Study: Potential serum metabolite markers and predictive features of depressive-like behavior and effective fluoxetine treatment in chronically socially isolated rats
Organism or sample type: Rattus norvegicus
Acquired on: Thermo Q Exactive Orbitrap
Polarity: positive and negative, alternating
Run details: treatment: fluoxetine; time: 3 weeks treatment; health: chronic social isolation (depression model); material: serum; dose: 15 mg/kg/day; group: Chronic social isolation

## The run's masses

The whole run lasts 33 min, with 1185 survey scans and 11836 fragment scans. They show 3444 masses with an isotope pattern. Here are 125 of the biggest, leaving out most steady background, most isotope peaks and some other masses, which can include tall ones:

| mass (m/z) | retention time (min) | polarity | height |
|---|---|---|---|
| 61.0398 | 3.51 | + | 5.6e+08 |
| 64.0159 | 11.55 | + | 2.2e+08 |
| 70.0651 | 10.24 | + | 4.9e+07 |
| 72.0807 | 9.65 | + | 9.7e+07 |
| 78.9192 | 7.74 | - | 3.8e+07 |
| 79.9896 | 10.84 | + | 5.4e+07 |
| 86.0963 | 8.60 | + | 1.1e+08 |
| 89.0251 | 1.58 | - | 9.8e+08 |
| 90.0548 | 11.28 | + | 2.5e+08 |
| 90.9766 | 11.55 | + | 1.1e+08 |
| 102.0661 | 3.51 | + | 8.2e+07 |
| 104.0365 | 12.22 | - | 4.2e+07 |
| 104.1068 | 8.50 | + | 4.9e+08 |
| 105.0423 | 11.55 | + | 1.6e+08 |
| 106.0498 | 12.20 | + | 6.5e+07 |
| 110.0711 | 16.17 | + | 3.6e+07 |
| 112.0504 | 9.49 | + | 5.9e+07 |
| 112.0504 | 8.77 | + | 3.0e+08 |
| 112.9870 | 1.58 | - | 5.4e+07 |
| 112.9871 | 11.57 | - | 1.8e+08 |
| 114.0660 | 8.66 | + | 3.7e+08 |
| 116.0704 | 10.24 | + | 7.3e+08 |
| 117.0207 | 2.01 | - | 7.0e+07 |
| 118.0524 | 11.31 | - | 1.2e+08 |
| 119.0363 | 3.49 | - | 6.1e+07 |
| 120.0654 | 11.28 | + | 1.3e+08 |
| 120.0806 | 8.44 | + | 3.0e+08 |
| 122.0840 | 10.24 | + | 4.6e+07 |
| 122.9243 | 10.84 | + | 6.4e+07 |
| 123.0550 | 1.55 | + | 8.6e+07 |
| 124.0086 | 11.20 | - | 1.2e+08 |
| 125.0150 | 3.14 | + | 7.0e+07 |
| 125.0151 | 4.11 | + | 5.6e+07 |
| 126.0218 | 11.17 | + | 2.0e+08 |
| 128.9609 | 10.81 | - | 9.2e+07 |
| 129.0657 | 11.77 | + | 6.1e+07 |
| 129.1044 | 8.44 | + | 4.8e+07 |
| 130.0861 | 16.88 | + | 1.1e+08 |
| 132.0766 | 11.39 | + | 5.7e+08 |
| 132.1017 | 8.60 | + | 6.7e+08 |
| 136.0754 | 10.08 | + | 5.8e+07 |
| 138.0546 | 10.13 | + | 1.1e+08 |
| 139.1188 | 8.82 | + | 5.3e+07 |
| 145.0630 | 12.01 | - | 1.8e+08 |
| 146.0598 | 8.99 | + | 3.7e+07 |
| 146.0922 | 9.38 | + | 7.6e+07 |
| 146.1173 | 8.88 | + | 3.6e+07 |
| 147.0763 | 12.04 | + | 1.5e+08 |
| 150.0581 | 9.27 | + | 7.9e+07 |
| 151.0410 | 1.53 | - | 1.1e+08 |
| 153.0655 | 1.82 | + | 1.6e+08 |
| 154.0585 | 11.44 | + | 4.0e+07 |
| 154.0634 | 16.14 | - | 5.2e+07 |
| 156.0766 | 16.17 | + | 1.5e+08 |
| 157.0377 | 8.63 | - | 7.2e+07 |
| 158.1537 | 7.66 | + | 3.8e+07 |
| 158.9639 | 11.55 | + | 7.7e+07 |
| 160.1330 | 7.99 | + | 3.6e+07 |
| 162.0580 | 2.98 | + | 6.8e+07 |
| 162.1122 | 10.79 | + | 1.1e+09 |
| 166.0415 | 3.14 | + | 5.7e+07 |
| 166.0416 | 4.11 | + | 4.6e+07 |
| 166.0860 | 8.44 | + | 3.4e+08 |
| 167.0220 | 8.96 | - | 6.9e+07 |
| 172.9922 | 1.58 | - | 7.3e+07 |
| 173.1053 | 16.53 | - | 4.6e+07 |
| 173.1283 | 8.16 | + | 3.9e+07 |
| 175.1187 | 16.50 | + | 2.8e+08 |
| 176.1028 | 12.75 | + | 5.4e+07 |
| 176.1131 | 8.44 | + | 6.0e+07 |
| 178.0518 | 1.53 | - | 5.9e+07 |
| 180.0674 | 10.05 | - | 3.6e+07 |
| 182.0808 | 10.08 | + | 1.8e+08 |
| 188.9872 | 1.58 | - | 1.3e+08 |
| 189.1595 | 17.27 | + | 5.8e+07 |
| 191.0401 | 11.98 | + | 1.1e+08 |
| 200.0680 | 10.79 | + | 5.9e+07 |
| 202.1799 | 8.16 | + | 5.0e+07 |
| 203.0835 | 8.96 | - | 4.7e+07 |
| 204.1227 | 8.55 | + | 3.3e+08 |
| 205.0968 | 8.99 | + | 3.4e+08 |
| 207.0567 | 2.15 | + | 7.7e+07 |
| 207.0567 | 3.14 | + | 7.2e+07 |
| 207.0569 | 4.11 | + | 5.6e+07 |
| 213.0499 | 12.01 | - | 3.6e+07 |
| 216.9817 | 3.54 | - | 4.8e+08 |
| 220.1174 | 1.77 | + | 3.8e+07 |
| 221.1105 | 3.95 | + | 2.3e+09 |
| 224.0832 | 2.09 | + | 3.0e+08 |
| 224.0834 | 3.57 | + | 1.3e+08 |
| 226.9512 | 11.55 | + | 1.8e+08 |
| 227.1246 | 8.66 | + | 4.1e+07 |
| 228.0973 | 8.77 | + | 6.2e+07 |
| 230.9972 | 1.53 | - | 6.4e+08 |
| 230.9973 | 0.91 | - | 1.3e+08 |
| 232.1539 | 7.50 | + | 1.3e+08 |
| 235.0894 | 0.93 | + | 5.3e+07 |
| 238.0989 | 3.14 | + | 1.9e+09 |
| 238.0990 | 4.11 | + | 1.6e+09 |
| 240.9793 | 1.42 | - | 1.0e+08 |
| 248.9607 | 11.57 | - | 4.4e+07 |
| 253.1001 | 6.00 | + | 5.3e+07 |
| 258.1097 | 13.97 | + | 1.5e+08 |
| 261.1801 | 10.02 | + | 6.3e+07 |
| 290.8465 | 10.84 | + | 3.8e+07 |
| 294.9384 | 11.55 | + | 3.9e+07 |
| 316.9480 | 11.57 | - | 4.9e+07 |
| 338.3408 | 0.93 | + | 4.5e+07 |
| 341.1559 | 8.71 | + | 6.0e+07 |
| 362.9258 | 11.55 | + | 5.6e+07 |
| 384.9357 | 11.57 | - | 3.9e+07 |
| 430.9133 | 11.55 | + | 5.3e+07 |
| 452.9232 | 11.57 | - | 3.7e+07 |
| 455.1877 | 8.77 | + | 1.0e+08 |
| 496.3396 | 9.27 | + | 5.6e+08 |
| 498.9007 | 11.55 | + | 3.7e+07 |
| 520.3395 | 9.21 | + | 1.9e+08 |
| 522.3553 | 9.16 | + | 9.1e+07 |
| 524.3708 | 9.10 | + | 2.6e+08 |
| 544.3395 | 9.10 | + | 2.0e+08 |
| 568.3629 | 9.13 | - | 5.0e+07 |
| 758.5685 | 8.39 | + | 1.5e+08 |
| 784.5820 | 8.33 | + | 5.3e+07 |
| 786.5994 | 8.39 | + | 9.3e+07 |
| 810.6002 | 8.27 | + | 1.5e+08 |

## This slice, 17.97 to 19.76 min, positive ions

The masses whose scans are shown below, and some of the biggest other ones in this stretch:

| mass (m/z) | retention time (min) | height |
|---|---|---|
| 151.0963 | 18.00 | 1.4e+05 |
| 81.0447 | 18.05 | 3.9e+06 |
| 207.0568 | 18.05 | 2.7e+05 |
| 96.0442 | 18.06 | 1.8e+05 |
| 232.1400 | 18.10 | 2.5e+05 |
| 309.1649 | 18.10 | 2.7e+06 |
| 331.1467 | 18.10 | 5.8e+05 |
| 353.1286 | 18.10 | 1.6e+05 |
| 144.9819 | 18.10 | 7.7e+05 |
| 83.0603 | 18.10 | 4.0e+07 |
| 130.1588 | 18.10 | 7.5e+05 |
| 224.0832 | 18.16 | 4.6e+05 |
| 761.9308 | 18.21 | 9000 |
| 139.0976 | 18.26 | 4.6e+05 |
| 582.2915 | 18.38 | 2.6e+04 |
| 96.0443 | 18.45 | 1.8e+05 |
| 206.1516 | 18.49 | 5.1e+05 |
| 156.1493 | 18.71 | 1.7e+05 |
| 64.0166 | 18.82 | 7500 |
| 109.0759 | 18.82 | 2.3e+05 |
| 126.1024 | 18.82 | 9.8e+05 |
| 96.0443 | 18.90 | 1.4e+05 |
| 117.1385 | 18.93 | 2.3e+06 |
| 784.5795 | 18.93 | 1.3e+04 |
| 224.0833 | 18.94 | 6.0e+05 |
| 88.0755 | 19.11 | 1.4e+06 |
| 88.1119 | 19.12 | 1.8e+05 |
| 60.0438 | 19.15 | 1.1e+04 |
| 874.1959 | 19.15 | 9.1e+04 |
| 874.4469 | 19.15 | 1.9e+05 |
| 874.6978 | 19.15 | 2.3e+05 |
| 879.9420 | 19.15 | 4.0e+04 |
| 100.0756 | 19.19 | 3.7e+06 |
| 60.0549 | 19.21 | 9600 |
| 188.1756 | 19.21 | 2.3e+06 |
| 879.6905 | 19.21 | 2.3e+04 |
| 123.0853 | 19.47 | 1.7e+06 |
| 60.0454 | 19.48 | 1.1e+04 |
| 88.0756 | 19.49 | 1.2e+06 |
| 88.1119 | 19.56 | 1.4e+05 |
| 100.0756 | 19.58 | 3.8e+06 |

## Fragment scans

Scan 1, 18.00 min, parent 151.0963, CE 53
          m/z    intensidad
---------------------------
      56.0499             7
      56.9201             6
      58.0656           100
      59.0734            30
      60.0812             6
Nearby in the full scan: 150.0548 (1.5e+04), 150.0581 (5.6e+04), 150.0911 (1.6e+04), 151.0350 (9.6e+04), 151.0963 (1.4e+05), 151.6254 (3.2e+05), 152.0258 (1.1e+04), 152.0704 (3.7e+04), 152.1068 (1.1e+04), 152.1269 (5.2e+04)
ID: Ion formula probably C6H15O4+. This scan alone may not settle the call. Some main peaks are unassigned, so the spectrum may be mixed.

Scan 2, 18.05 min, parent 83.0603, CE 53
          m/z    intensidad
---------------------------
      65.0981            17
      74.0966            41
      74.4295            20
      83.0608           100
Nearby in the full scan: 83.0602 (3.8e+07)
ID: The ion is C4H7N2+. This scan alone may not settle the call.

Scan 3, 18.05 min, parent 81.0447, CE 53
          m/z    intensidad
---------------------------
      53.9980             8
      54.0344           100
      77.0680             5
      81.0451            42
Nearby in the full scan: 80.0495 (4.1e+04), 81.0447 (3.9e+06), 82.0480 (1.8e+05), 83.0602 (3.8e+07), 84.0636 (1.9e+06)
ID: Likely formula C4H4N2 ([M+H]+, ion C4H5N2+). (p = 0.77).
Peak formulas, by exact mass: m/z 81.0451 C4H5N2+ (precursor) | m/z 54.0344 C3H4N+ loss of HCN
Candidates for C4H4N2 [M+H]+, with the chance of each: Pyrimidine, c1cncnc1 (37%) | Pyrazine, c1cnccn1 (24%) | Pyridazine, c1ccnnc1 (8%) | something else (31%)

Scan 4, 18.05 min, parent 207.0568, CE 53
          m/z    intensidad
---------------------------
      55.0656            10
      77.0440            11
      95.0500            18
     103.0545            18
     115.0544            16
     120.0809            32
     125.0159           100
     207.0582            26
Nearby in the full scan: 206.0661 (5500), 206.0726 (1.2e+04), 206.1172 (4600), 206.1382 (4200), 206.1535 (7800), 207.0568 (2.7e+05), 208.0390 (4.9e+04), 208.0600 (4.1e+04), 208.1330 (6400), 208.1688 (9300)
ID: No formula scored well. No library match.

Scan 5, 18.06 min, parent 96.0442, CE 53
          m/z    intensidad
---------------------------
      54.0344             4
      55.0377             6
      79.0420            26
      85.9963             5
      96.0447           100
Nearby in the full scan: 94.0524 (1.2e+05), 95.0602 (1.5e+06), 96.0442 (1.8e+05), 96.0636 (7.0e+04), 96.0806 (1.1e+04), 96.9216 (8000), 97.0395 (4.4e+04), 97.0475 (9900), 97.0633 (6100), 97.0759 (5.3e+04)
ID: Likely formula C5H5NO ([M+H]+, ion C5H6NO+). (p = 0.83).
Peak formulas, by exact mass: m/z 96.0447 C5H6NO+ (precursor) | m/z 79.0420 C5H5N+• | m/z 54.0344 C3H4N+ loss of C2H2O
Candidates for C5H5NO [M+H]+, with the chance of each: Pyridine-N-oxide, [O-][n+]1ccccc1 (37%) | N-cyclopenta-2,4-dien-1-ylidenehydroxylamine, ON=C1C=CC=C1 (21%) | something else (42%)

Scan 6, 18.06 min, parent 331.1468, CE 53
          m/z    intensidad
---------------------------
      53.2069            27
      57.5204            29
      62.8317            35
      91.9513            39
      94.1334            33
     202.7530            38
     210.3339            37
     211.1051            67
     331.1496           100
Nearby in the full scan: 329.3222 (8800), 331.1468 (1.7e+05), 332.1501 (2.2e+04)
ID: The ion is C12H24N2NaO7+. Another ion of the same compound would help confirm this. Some main peaks are unassigned, so the spectrum may be mixed.

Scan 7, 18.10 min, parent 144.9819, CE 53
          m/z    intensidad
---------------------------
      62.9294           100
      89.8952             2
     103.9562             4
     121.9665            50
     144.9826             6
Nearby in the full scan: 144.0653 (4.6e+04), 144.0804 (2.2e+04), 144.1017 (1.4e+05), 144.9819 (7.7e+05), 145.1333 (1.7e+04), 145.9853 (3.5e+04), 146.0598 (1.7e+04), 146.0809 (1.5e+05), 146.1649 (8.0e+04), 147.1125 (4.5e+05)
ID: Likely inorganic or metal-containing ion. (p = 0.80)

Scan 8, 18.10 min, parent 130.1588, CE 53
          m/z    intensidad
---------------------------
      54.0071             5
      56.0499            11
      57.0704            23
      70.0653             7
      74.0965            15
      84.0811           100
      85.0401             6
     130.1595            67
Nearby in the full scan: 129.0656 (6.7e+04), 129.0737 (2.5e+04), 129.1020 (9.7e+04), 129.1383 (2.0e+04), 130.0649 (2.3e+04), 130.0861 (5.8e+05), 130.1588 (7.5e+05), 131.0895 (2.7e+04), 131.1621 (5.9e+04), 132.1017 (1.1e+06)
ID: Ion formula probably C8H20N+.

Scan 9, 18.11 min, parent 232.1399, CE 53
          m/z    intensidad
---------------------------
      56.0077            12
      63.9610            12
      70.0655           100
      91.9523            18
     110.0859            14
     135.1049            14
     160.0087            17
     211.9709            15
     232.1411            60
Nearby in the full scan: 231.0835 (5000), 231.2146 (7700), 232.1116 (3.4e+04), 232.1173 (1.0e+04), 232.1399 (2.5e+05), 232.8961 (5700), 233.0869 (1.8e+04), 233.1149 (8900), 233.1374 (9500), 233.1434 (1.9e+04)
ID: The ion is C8H18N5O3+. This scan alone may not settle the call.

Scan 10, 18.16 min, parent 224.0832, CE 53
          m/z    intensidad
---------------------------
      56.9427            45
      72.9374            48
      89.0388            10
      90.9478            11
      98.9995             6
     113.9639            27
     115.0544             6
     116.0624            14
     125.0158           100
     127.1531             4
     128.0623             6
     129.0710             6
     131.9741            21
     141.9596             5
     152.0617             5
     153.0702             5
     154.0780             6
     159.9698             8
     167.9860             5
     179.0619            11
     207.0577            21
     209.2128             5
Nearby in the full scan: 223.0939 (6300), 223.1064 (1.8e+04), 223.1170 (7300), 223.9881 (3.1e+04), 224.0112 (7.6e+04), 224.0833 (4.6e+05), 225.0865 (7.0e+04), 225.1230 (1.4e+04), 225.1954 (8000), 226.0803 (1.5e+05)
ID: The ion is C12H15ClNO+. Some main peaks are unassigned, so the spectrum may be mixed.

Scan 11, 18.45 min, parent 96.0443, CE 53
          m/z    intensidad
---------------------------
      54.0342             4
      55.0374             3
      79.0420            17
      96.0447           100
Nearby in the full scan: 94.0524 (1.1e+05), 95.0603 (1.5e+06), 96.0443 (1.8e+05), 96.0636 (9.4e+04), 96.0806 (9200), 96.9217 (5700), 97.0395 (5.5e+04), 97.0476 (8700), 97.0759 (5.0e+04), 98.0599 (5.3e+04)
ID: Likely formula C5H5NO ([M+H]+, ion C5H6NO+). (p = 0.83).
Peak formulas, by exact mass: m/z 96.0447 C5H6NO+ (precursor) | m/z 79.0420 C5H5N+• | m/z 54.0342 C3H4N+ loss of C2H2O
Candidates for C5H5NO [M+H]+, with the chance of each: Pyridine-N-oxide, [O-][n+]1ccccc1 (37%) | N-cyclopenta-2,4-dien-1-ylidenehydroxylamine, ON=C1C=CC=C1 (21%) | something else (42%)

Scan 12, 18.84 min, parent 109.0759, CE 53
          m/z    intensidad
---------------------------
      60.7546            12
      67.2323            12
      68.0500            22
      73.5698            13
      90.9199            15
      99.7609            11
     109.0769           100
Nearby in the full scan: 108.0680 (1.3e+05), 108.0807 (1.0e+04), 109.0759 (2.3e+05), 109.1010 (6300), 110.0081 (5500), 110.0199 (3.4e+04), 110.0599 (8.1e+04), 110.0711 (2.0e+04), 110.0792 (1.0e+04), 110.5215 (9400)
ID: The ion is C6H9N2+. This scan alone may not settle the call.

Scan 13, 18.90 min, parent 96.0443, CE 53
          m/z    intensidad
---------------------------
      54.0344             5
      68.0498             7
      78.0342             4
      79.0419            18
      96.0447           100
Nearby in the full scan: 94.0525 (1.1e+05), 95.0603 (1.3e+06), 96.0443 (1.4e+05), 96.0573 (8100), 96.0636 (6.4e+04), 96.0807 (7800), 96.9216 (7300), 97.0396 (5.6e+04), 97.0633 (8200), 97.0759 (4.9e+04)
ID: Likely formula C5H5NO ([M+H]+, ion C5H6NO+). (p = 0.81).
Peak formulas, by exact mass: m/z 96.0447 C5H6NO+ (precursor) | m/z 79.0419 C5H5N+• | m/z 78.0342 C5H4N+ loss of H2O | m/z 68.0498 C4H6N+ loss of CO | m/z 54.0344 C3H4N+ loss of C2H2O
Candidates for C5H5NO [M+H]+, with the chance of each: Pyridine-N-oxide, [O-][n+]1ccccc1 (31%) | N-cyclopenta-2,4-dien-1-ylidenehydroxylamine, ON=C1C=CC=C1 (31%) | something else (38%)

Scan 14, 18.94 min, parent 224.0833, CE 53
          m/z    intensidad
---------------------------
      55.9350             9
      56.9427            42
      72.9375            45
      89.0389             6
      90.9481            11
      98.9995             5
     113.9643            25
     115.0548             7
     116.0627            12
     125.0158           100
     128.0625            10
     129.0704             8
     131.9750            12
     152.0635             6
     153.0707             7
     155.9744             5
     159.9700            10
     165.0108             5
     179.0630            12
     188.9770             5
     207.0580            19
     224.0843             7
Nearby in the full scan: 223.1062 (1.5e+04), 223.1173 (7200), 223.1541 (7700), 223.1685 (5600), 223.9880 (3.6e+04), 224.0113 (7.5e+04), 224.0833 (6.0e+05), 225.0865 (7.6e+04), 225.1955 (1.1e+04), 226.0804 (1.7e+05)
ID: The ion is C12H15ClNO+. Some main peaks are unassigned, so the spectrum may be mixed.

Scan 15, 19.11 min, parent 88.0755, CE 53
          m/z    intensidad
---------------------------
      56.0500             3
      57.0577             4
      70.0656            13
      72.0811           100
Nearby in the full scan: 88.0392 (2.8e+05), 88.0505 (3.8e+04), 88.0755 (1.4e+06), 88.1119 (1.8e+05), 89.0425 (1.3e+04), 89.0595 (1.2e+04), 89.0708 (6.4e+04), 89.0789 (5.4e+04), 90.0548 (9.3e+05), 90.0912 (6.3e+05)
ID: Likely formula C4H9NO ([M+H]+, ion C4H10NO+).

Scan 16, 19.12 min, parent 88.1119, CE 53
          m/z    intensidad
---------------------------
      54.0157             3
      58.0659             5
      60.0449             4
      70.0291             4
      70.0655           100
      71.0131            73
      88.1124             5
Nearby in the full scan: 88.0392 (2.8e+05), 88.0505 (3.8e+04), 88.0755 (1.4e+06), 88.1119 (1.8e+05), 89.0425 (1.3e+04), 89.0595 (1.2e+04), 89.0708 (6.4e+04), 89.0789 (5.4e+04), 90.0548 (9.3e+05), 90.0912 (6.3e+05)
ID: The ion is C5H14N+. This scan alone may not settle the call. The spectrum may be mixed.

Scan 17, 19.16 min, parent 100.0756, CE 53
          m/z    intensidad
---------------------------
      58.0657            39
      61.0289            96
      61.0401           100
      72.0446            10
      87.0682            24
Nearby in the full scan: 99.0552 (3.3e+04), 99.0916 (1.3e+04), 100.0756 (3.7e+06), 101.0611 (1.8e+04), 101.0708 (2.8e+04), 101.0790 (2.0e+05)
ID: The ion is C5H10NO+. Some main peaks are unassigned, so the spectrum may be mixed.

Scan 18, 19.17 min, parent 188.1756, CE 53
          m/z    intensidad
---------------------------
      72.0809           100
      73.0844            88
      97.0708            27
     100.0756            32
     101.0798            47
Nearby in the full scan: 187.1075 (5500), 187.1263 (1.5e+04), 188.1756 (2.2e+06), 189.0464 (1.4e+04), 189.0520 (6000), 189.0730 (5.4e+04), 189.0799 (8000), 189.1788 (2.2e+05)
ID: Likely formula C9H21N3O ([M+H]+, ion C9H22N3O+). Some main peaks are unassigned, so the spectrum may be mixed.

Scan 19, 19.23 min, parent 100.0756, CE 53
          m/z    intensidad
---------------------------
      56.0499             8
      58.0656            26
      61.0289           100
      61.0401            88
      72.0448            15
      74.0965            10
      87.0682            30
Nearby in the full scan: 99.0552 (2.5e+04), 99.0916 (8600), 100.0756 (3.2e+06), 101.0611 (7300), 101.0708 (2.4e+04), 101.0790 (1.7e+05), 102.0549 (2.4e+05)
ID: The ion is C5H10NO+. Some main peaks are unassigned, so the spectrum may be mixed.

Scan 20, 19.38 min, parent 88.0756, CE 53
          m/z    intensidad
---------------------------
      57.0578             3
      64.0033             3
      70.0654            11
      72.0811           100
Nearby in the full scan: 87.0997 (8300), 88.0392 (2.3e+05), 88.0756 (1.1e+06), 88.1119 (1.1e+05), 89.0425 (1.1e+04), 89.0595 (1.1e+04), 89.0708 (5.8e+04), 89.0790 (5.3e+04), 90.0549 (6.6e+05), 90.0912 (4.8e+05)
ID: Likely formula C4H9NO ([M+H]+, ion C4H10NO+).

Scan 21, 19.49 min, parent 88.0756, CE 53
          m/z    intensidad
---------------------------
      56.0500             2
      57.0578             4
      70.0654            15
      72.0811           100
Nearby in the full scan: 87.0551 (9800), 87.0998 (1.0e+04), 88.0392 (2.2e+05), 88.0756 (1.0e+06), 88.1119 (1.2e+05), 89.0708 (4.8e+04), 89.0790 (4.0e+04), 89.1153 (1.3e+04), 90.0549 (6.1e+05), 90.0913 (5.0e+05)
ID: Likely formula C4H9NO ([M+H]+, ion C4H10NO+).

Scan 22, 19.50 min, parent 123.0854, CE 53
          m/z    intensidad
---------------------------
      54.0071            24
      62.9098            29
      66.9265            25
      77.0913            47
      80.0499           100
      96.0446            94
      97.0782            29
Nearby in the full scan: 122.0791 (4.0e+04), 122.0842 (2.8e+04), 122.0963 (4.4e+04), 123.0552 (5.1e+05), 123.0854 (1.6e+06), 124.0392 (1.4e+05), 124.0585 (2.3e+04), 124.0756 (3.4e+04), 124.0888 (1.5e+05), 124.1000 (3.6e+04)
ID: No formula scored well. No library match.

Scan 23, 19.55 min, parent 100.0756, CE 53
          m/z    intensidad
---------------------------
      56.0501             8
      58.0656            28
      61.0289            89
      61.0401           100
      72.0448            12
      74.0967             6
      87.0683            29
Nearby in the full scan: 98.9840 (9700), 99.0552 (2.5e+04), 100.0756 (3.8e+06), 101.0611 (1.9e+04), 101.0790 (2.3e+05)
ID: The ion is C5H10NO+. Some main peaks are unassigned, so the spectrum may be mixed.

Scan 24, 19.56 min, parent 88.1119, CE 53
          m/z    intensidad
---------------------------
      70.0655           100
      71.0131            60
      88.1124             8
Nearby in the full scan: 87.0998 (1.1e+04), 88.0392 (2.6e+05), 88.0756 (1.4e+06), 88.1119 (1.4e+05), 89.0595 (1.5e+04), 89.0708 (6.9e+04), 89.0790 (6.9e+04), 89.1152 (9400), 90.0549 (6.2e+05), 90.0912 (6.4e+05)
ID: The ion is C5H14N+. The spectrum may be mixed.

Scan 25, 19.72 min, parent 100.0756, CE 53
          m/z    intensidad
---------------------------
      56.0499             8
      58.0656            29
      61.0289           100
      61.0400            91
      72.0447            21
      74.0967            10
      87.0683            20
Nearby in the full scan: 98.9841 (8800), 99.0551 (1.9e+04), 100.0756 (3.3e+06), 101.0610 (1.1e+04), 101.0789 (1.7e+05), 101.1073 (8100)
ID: The ion is C5H10NO+. Some main peaks are unassigned, so the spectrum may be mixed.

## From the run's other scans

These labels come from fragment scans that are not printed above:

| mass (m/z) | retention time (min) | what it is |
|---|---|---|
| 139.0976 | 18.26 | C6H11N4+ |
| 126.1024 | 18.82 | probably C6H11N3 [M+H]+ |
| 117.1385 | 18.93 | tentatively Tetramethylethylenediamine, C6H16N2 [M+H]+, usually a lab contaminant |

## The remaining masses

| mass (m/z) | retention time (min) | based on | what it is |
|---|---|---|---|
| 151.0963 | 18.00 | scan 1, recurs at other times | tentatively C6H15O4+ (the spectrum may be mixed) (perhaps background, or a peak's tail) |
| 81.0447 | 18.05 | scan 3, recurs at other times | probably C4H4N2 [M+H]+ (perhaps background, or a peak's tail) |
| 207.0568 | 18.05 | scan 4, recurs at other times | unknown (perhaps background, or a peak's tail) |
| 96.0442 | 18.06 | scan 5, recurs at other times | probably C5H5NO [M+H]+ (perhaps background, or a peak's tail) |
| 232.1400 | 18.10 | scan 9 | probably C8H18N5O3+ |
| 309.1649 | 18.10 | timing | probably [M+H]+ of the molecule that gives 331.1467 (C12H24N2O7) |
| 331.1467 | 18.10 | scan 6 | probably C12H24N2NaO7+ (the spectrum may be mixed), which with 309.1649 and 353.1286 fits [M+Na]+ of C12H24N2O7 |
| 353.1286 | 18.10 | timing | probably [M+2Na-H]+ of the molecule that gives 331.1467 (C12H24N2O7) |
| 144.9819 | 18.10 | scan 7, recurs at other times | probably an inorganic or metal-containing ion (perhaps background, or a peak's tail) |
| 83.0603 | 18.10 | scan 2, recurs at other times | probably C4H7N2+ (perhaps background, or a peak's tail) |
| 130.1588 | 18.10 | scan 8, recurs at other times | tentatively C8H20N+ (perhaps background, or a peak's tail) |
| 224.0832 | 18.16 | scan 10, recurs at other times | probably C12H15ClNO+ (the spectrum may be mixed) (perhaps background, or a peak's tail) |
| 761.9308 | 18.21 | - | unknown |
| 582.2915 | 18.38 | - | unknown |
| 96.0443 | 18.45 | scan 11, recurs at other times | probably C5H5NO [M+H]+ (perhaps background, or a peak's tail) |
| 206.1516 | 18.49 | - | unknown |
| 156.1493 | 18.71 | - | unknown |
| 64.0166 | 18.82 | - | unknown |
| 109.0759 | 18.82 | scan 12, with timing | probably [M+H-NH3]+ of the molecule that gives 126.1024 (C6H11N3) |
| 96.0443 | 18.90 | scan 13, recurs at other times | probably C5H5NO [M+H]+ (perhaps background, or a peak's tail) |
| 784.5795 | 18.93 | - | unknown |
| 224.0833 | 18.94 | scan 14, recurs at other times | probably C12H15ClNO+ (the spectrum may be mixed) (perhaps background, or a peak's tail) |
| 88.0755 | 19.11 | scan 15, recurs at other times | probably C4H9NO [M+H]+ (perhaps background, or a peak's tail) |
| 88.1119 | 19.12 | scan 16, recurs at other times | probably C5H14N+ (the spectrum may be mixed) (perhaps background, or a peak's tail) |
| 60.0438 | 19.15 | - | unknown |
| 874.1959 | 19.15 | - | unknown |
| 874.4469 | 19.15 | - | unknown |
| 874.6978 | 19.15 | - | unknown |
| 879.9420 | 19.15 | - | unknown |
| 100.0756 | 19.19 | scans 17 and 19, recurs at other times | probably C5H10NO+ (the spectrum may be mixed) (perhaps background, or a peak's tail) |
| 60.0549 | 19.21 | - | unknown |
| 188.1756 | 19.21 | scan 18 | probably C9H21N3O [M+H]+ (the spectrum may be mixed) |
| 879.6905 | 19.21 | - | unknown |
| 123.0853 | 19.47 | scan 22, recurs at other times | unknown (perhaps background, or a peak's tail) |
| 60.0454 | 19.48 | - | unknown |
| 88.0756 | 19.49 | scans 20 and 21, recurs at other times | probably C4H9NO [M+H]+ (perhaps background, or a peak's tail) |
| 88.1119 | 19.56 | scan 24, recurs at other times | probably C5H14N+ (the spectrum may be mixed) (perhaps background, or a peak's tail) |
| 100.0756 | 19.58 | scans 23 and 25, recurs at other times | probably C5H10NO+ (the spectrum may be mixed) (perhaps background, or a peak's tail) |

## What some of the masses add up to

- At 18.10 min, 3 masses probably come from one molecule, C12H24N2O7: 331.1467 [M+Na]+, 309.1649 [M+H]+ and 353.1286 [M+2Na-H]+.
- At 18.82 min, 2 masses probably come from one molecule, C6H11N3: 126.1024 [M+H]+ and 109.0759 [M+H-NH3]+.